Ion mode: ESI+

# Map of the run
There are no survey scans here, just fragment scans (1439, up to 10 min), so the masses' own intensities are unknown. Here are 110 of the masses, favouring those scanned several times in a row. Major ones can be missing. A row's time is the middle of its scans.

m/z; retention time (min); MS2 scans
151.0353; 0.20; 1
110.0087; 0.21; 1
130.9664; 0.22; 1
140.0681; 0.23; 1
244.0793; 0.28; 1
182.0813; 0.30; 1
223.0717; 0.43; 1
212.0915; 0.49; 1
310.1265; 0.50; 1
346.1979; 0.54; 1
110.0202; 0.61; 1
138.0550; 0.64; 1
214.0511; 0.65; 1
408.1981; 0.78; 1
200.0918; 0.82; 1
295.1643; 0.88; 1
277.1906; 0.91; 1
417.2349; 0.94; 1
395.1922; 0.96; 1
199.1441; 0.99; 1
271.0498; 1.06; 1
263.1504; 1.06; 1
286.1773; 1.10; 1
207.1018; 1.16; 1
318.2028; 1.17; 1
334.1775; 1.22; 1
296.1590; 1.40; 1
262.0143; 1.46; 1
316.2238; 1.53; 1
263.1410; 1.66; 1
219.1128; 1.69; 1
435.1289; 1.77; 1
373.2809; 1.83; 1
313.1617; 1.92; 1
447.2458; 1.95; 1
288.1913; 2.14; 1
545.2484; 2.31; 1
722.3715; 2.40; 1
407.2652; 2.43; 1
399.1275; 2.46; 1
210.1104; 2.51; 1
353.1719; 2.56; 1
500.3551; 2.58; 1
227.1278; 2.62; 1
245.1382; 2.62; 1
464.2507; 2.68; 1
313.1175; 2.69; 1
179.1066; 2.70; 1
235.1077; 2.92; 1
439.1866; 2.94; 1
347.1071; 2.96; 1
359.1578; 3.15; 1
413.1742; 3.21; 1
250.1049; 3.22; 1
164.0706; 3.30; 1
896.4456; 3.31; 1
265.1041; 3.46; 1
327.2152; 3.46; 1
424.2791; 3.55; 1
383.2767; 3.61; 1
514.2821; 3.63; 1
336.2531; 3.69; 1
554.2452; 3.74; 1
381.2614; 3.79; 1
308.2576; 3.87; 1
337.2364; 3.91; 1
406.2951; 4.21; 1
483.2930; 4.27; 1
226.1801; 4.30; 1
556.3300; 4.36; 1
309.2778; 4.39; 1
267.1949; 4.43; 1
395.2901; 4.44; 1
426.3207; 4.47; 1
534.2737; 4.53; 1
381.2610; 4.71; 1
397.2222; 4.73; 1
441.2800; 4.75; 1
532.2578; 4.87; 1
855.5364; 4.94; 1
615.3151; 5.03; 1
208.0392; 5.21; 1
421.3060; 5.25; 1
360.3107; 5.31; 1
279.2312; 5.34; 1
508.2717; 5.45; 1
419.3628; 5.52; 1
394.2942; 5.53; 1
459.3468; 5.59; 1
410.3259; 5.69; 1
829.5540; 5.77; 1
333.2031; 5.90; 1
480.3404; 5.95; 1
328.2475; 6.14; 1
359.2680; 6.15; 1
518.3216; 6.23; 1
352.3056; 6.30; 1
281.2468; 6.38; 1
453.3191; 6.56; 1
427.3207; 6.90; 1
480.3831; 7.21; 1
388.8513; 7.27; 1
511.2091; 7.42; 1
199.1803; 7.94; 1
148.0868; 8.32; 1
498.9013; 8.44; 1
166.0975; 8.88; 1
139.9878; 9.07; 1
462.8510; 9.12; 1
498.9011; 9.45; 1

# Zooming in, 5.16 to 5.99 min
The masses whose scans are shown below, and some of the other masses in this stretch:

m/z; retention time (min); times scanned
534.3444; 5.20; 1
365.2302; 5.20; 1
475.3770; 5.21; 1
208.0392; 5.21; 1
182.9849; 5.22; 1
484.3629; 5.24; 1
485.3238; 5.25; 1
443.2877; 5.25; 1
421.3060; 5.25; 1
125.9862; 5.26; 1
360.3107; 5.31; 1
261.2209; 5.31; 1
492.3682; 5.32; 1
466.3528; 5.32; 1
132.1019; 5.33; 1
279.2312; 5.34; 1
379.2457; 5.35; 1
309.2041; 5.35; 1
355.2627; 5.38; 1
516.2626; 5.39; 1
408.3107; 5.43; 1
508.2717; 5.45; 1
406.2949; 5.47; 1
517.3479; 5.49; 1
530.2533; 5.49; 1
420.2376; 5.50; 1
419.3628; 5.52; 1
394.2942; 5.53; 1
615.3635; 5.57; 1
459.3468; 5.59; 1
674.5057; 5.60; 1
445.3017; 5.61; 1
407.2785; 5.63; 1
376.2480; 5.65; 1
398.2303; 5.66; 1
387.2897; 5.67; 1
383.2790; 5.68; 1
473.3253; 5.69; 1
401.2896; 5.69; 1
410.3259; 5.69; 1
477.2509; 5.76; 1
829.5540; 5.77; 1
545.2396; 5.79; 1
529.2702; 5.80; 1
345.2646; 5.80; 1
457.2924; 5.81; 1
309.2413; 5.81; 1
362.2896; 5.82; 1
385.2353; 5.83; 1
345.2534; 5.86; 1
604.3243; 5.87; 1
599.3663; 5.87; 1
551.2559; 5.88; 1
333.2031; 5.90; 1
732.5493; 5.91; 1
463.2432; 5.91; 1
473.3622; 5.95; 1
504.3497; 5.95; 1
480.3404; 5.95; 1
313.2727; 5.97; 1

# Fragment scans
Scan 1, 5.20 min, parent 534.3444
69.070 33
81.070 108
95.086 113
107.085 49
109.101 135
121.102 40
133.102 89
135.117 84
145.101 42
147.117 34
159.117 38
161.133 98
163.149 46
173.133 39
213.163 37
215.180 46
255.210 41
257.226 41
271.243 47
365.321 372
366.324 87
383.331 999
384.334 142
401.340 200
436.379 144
Ion formula C27H52NO7S+; adduct and structure open. This scan alone may not settle the call.

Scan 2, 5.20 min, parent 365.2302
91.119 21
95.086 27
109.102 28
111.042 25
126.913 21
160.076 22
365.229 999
Tentative composition C19H34NaO5+. This ion alone may not settle the call.
Peaks: 365.229: precursor; 111.042: C4H8NaO2+; 109.102: C8H13+; 95.086: C7H11+

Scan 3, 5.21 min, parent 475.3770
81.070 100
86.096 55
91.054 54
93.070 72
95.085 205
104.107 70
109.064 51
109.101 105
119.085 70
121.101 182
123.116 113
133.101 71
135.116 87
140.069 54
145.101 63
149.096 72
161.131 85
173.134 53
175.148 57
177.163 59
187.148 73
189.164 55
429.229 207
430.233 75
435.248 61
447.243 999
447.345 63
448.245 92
Tentative composition C30H51O4+. Some main peaks are unassigned, so the spectrum may be mixed.

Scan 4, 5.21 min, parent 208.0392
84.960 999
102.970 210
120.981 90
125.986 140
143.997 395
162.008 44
Likely calcium adduct ion: CaC7H10N3O2+.

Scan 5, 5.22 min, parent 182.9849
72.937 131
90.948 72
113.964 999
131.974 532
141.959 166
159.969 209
Likely inorganic or metal-containing ion.

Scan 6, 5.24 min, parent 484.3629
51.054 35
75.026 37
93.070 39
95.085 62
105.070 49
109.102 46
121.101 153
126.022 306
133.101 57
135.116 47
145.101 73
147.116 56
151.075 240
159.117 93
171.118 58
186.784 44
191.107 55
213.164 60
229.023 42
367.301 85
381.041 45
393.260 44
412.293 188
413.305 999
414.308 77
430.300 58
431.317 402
Likely CC(CCCC(CO)C(=O)O)C1CCC2C3C(O)CC4CC(O)CCC4(C)C3CC(O)C12C or a close isomer (C27H46O6, [M+NH4]+). Class: Steroids and steroid derivatives.
Peaks: 431.317: C27H43O4+ loss of 2 H2O + NH3; 413.305: C27H41O3+; 367.301: C26H39O+; 213.164: C16H21+; 191.107: C12H15O2+; 171.118: C13H15+; 159.117: C12H15+; 151.075: C9H11O2+; 147.116: C11H15+; 145.101: C11H13+; 135.116: C10H15+; 133.101: C10H13+; 121.101: C9H13+; 109.102: C8H13+; 105.070: C8H9+; 95.085: C7H11+
Structure candidates for C27H46O6 [M+NH4]+, most likely first: CC(CCCC(CO)C(=O)O)C1CCC2C3C(O)CC4CC(O)CCC4(C)C3CC(O)C12C 0.07; CC(CCC(O)C(C)C(=O)O)C1CCC2C3C(O)CC4CC(O)CCC4(C)C3CC(O)C12C 0.07; CC(CCCC(C)C1CCC2C3C(O)CC4CC(O)CC(O)C4(C)C3CC(O)C12C)C(=O)O 0.03; other 0.83

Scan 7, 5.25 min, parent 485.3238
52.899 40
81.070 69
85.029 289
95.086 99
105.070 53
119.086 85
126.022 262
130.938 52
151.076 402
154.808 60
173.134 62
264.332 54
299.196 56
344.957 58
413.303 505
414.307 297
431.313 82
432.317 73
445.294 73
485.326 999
Tentative composition C30H45O5+. This spectrum alone may not be enough to confirm it.
Peaks: 485.326: precursor; 445.294: C27H41O5+ loss of C3H4; 431.313: C27H43O4+ loss of C3H2O; 413.303: C27H41O3+ loss of C3H4O2; 151.076: C9H11O2+; 119.086: C9H11+; 105.070: C8H9+; 95.086: C7H11+; 85.029: C4H5O2+; 81.070: C6H9+

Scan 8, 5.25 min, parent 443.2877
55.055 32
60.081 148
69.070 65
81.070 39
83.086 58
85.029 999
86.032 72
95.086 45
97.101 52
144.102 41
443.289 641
Tentative composition C24H40N2NaO4+. This ion alone may not settle the call.
Peaks: 443.289: precursor; 144.102: C7H14NO2+; 97.101: C7H13+; 95.086: C7H11+; 85.029: C4H5O2+; 83.086: C6H11+; 69.070: C5H9+; 60.081: C3H10N+

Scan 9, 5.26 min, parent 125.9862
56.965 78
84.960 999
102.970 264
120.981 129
Likely calcium adduct ion: CaC3H4NO2+.

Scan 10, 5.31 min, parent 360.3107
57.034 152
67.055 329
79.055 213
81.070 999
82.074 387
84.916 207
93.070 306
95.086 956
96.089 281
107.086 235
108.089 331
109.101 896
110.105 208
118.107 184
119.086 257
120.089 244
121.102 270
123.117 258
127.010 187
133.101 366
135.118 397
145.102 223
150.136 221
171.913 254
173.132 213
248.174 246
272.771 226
Tentative composition C20H42NO4+. This scan alone may not settle the call.
Peaks: 173.132: C13H17+; 145.102: C11H13+; 135.118: C10H15+; 133.101: C10H13+; 123.117: C9H15+; 121.102: C9H13+; 119.086: C9H11+; 109.101: C8H13+; 107.086: C8H11+; 95.086: C7H11+; 93.070: C7H9+; 81.070: C6H9+; 79.055: C6H7+; 67.055: C5H7+; 57.034: C3H5O+

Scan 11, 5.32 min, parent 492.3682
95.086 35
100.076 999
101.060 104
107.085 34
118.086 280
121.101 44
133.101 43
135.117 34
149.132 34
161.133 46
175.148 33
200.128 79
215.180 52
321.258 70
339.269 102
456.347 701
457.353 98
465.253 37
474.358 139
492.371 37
Likely Val-DCA, CC(C)C(NC(=O)CCC(C)C1CCC2C3CCC4CC(O)CCC4(C)C3CC(O)C12C)C(=O)O or a close isomer (C29H49NO5, [M+H]+). Class: Steroids and steroid derivatives.
Peaks: 492.371: precursor; 474.358: C29H48NO4+ loss of H2O; 456.347: C29H46NO3+ loss of 2 H2O; 215.180: C16H23+; 200.128: C10H18NO3+; 161.133: C12H17+; 133.101: C10H13+; 121.101: C9H13+; 118.086: C5H12NO2+; 101.060: C5H9O2+; 100.076: C5H10NO+

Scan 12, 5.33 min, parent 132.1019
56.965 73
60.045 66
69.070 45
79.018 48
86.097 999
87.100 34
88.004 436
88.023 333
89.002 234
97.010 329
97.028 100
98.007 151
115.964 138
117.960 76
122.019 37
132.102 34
C6H14NO2+; most likely C6H13NO2 as [M+H]+. No structure assigned. Some main peaks are unassigned, so the spectrum may be mixed.

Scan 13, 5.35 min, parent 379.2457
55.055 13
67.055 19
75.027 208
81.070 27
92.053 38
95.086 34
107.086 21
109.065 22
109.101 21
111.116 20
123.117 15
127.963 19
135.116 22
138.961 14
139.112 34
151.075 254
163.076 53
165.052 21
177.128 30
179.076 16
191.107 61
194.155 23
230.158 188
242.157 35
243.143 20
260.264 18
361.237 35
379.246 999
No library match. No confident formula. Losses from the precursor: H2O to 361.237. Small ions: 135.116 C10H15+, 123.117 C9H15+, 111.116 C8H15+, 109.101 C8H13+, 109.065 C7H9O+, 107.086 C8H11+, 95.086 C7H11+, 81.070 C6H9+, 67.055 C5H7+.

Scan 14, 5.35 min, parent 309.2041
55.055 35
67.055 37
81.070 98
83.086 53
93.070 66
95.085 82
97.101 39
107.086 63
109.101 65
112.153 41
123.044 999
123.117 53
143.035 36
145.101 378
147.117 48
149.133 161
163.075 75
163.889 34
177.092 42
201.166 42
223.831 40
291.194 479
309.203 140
Tentative composition C18H29O4+. This scan alone may not settle the call.
Peaks: 309.203: precursor; 291.194: C18H27O3+ loss of H2O; 177.092: C11H13O2+; 163.075: C10H11O2+; 149.133: C11H17+; 147.117: C11H15+; 145.101: C11H13+; 123.117: C9H15+; 123.044: C7H7O2+; 109.101: C8H13+; 107.086: C8H11+; 95.085: C7H11+; 93.070: C7H9+; 83.086: C6H11+; 81.070: C6H9+

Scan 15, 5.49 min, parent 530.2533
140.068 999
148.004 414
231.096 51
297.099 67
Tentative composition C27H41NNaO6S+. This scan alone may not settle the call.
Peaks: 140.068: C5H11NNaO2+

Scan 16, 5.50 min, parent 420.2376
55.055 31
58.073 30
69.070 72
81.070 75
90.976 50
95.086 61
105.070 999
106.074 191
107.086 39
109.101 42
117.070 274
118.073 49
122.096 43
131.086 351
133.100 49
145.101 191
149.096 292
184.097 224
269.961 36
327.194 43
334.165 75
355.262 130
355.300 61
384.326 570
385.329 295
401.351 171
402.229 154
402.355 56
Tentative composition C23H34NO6+.
Peaks: 402.229: C23H32NO5+ loss of H2O; 334.165: C18H24NO5+ loss of C5H10O; 327.194: C21H27O3+ loss of C2H7NO3; 184.097: C9H14NO3+; 149.096: C10H13O+; 145.101: C11H13+; 131.086: C10H11+; 117.070: C9H9+; 109.101: C8H13+; 105.070: C8H9+; 95.086: C7H11+; 81.070: C6H9+; 69.070: C5H9+

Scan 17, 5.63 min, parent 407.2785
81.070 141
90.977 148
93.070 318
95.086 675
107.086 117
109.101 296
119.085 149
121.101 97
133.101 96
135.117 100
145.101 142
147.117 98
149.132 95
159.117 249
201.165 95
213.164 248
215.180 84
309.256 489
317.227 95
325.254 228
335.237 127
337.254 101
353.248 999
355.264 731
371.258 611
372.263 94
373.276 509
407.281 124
C24H39O5+; most likely C24H38O5 as [M+H]+. No structure assigned. Class: Steroids and steroid derivatives.
Peaks: 407.281: precursor; 371.258: C24H35O3+ loss of 2 H2O; 353.248: C24H33O2+ loss of 3 H2O; 335.237: C24H31O+; 325.254: C23H33O+; 317.227: C24H29+; 309.256: C23H33+; 215.180: C16H23+; 213.164: C16H21+; 201.165: C15H21+; 159.117: C12H15+; 149.132: C11H17+; 147.117: C11H15+; 145.101: C11H13+; 135.117: C10H15+; 133.101: C10H13+; 121.101: C9H13+; 119.085: C9H11+; 109.101: C8H13+; 107.086: C8H11+; 95.086: C7H11+; 93.070: C7H9+; 81.070: C6H9+
Structure candidates for C24H38O5 [M+H]+, most likely first: 3-Dehydrocholic acid, CC(CCC(=O)O)C1CCC2C3C(O)CC4CC(=O)CCC4(C)C3CC(O)C12C 0.18; 6alpha,7alpha-Dihydroxy-3-oxo-5beta-cholan-24-oic Acid, CC(CCC(=O)O)C1CCC2C3C(O)C(O)C4CC(=O)CCC4(C)C3CCC12C 0.08; CC(CCC(=O)O)C1CCC2C3C(O)CC4CC(O)CCC4(C)C3C(=O)CC12C 0.04; CC(CCC(=O)O)C1CC(=O)C2C3CCC4CC(O)CCC4(C)C3CC(O)C12C 0.03; other 0.67

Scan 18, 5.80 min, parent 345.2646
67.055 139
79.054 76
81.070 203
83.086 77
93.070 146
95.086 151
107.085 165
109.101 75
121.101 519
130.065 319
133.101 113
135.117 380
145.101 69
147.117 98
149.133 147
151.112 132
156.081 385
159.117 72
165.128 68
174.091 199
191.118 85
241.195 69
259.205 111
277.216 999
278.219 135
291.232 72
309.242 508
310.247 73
A weak lead: FA 18:1;O3 methyl ester, C19H36O5, [M+H]+.
Peaks: 309.242: C19H33O3+ loss of 2 H2O; 291.232: C19H31O2+ loss of 3 H2O; 277.216: C18H29O2+; 259.205: C18H27O+; 241.195: C18H25+; 165.128: C11H17O+; 159.117: C12H15+; 151.112: C10H15O+; 149.133: C11H17+; 147.117: C11H15+; 145.101: C11H13+; 135.117: C10H15+; 133.101: C10H13+; 121.101: C9H13+; 109.101: C8H13+; 107.085: C8H11+; 95.086: C7H11+; 93.070: C7H9+; 83.086: C6H11+; 81.070: C6H9+; 79.054: C6H7+; 67.055: C5H7+

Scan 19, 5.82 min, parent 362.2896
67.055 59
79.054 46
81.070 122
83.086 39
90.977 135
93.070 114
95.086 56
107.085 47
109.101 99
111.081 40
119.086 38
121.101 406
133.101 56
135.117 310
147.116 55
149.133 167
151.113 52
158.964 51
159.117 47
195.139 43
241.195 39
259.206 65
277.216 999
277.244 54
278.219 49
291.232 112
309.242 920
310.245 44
Appears at about the same time as scan 18, and together they fit one molecule, C19H36O5, as [M+H]+ there and [M+NH4]+ here. A weak lead: FA 18:1;O3 methyl ester, C19H36O5, [M+NH4]+.
Peaks: 309.242: C19H33O3+ loss of 2 H2O + NH3; 291.232: C19H31O2+; 277.216: C18H29O2+; 259.206: C18H27O+; 159.117: C12H15+; 151.113: C10H15O+; 149.133: C11H17+; 147.116: C11H15+; 135.117: C10H15+; 133.101: C10H13+; 121.101: C9H13+; 111.081: C7H11O+; 109.101: C8H13+; 107.085: C8H11+; 95.086: C7H11+; 93.070: C7H9+; 81.070: C6H9+; 79.054: C6H7+; 67.055: C5H7+

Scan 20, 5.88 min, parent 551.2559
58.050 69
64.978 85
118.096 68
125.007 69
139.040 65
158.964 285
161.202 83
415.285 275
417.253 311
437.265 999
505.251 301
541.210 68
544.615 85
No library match. No confident formula. Losses from the precursor: CH2O2 to 505.251. Small ions: 139.040 C7H7O3+.

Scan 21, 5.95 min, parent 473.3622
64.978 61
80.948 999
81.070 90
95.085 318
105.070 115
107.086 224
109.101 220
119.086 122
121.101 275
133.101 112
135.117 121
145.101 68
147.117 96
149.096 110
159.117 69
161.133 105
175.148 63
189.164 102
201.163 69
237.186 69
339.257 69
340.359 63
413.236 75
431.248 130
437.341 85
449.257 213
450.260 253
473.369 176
Ion formula C30H49O4+; adduct and structure open.
Peaks: 437.341: C30H45O2+ loss of 2 H2O; 237.186: C15H25O2+; 201.163: C15H21+; 189.164: C14H21+; 175.148: C13H19+; 161.133: C12H17+; 159.117: C12H15+; 149.096: C10H13O+; 147.117: C11H15+; 145.101: C11H13+; 135.117: C10H15+; 133.101: C10H13+; 121.101: C9H13+; 119.086: C9H11+; 109.101: C8H13+; 107.086: C8H11+; 105.070: C8H9+; 95.085: C7H11+; 81.070: C6H9+

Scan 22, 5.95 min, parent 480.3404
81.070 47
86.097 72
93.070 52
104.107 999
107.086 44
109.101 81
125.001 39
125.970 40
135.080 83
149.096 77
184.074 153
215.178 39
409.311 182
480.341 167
Likely the lipid LPC O-16:1 (C24H50NO6P, [M+H]+).
Peaks: 480.341: precursor; 184.074: C5H15NO4P+; 149.096: C10H13O+; 135.080: C9H11O+; 109.101: C8H13+; 107.086: C8H11+; 104.107: C5H14NO+; 93.070: C7H9+; 86.097: C5H12N+; 81.070: C6H9+

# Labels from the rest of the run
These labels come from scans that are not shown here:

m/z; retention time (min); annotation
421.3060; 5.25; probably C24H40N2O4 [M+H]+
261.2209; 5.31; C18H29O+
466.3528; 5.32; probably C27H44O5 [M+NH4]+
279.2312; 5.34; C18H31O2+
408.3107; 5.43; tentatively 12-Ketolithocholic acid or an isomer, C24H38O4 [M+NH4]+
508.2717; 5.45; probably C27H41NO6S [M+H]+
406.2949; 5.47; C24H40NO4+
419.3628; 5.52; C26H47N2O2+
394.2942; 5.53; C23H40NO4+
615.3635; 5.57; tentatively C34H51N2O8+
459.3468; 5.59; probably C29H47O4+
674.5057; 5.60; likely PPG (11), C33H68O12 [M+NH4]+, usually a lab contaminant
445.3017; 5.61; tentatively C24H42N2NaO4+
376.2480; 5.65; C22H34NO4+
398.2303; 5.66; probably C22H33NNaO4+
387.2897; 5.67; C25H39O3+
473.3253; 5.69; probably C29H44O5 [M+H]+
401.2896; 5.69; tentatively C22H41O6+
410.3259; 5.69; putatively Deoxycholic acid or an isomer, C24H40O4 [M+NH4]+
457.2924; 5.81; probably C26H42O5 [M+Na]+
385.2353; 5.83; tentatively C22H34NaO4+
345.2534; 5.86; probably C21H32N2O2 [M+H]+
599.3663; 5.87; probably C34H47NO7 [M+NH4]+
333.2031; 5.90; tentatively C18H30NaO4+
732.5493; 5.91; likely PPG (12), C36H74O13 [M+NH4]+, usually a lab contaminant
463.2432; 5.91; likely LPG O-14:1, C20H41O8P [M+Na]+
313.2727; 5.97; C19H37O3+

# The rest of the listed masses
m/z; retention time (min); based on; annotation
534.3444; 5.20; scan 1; probably C27H52NO7S+
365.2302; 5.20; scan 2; tentatively C19H34NaO5+
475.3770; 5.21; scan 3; tentatively C30H51O4+ (the spectrum may be mixed)
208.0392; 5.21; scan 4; probably a calcium adduct ion
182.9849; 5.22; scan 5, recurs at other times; probably an inorganic or metal-containing ion (perhaps background, or a peak's tail)
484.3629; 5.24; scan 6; likely CC(CCCC(CO)C(=O)O)C1CCC2C3C(O)CC4CC(O)CCC4(C)C3CC(O)C12C or an isomer, C27H46O6 [M+NH4]+
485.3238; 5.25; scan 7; tentatively C30H45O5+
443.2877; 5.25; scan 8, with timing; probably [M+Na]+ of the molecule that gives 421.3060 (C24H40N2O4)
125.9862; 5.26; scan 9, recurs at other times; probably a calcium adduct ion (perhaps background, or a peak's tail)
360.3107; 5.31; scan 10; tentatively C20H42NO4+
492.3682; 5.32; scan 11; likely Val-DCA or an isomer, C29H49NO5 [M+H]+
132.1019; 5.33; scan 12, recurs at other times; probably C6H13NO2 [M+H]+ (the spectrum may be mixed) (perhaps background, or a peak's tail)
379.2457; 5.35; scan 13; unknown
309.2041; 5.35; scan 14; tentatively C18H29O4+
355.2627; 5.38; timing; probably [M+H-2H2O]+ of the molecule that gives 408.3107 (tentatively 12-Ketolithocholic acid or an isomer)
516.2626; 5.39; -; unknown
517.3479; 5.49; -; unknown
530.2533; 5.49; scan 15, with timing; probably [M+Na]+ of the molecule that gives 508.2717 (C27H41NO6S)
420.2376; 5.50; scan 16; tentatively C23H34NO6+
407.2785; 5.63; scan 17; probably C24H38O5 [M+H]+
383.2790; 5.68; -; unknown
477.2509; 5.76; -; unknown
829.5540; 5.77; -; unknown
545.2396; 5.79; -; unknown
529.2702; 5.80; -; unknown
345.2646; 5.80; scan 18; tentatively FA 18:1;O3 methyl ester, C19H36O5 [M+H]+
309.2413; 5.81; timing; probably [M+H-2H2O]+ of the molecule that gives 345.2646 (tentatively FA 18:1;O3 methyl ester)
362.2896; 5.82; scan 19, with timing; probably [M+NH4]+ of the molecule that gives 345.2646 (tentatively FA 18:1;O3 methyl ester)
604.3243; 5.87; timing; probably [M+Na]+ of the molecule that gives 599.3663 (C34H47NO7)
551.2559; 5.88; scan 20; unknown
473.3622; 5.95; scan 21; C30H49O4+
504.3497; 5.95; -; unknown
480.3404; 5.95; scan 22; likely LPC O-16:1, C24H50NO6P [M+H]+

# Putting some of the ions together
- At 5.25 min, 2 masses probably come from one molecule, C24H40N2O4: 421.3060 [M+H]+ and 443.2877 [M+Na]+.
- At 5.43 min, 2 masses probably come from one molecule, tentatively 12-Ketolithocholic acid or an isomer (C24H38O4): 408.3107 [M+NH4]+ and 355.2627 [M+H-2H2O]+.
- At 5.45 min, 2 masses probably come from one molecule, C27H41NO6S: 508.2717 [M+H]+ and 530.2533 [M+Na]+.
- At 5.80 min, 3 masses probably come from one molecule, tentatively FA 18:1;O3 methyl ester (C19H36O5): 345.2646 [M+H]+, 362.2896 [M+NH4]+ and 309.2413 [M+H-2H2O]+.
- At 5.87 min, 2 masses probably come from one molecule, C34H47NO7: 599.3663 [M+NH4]+ and 604.3243 [M+Na]+.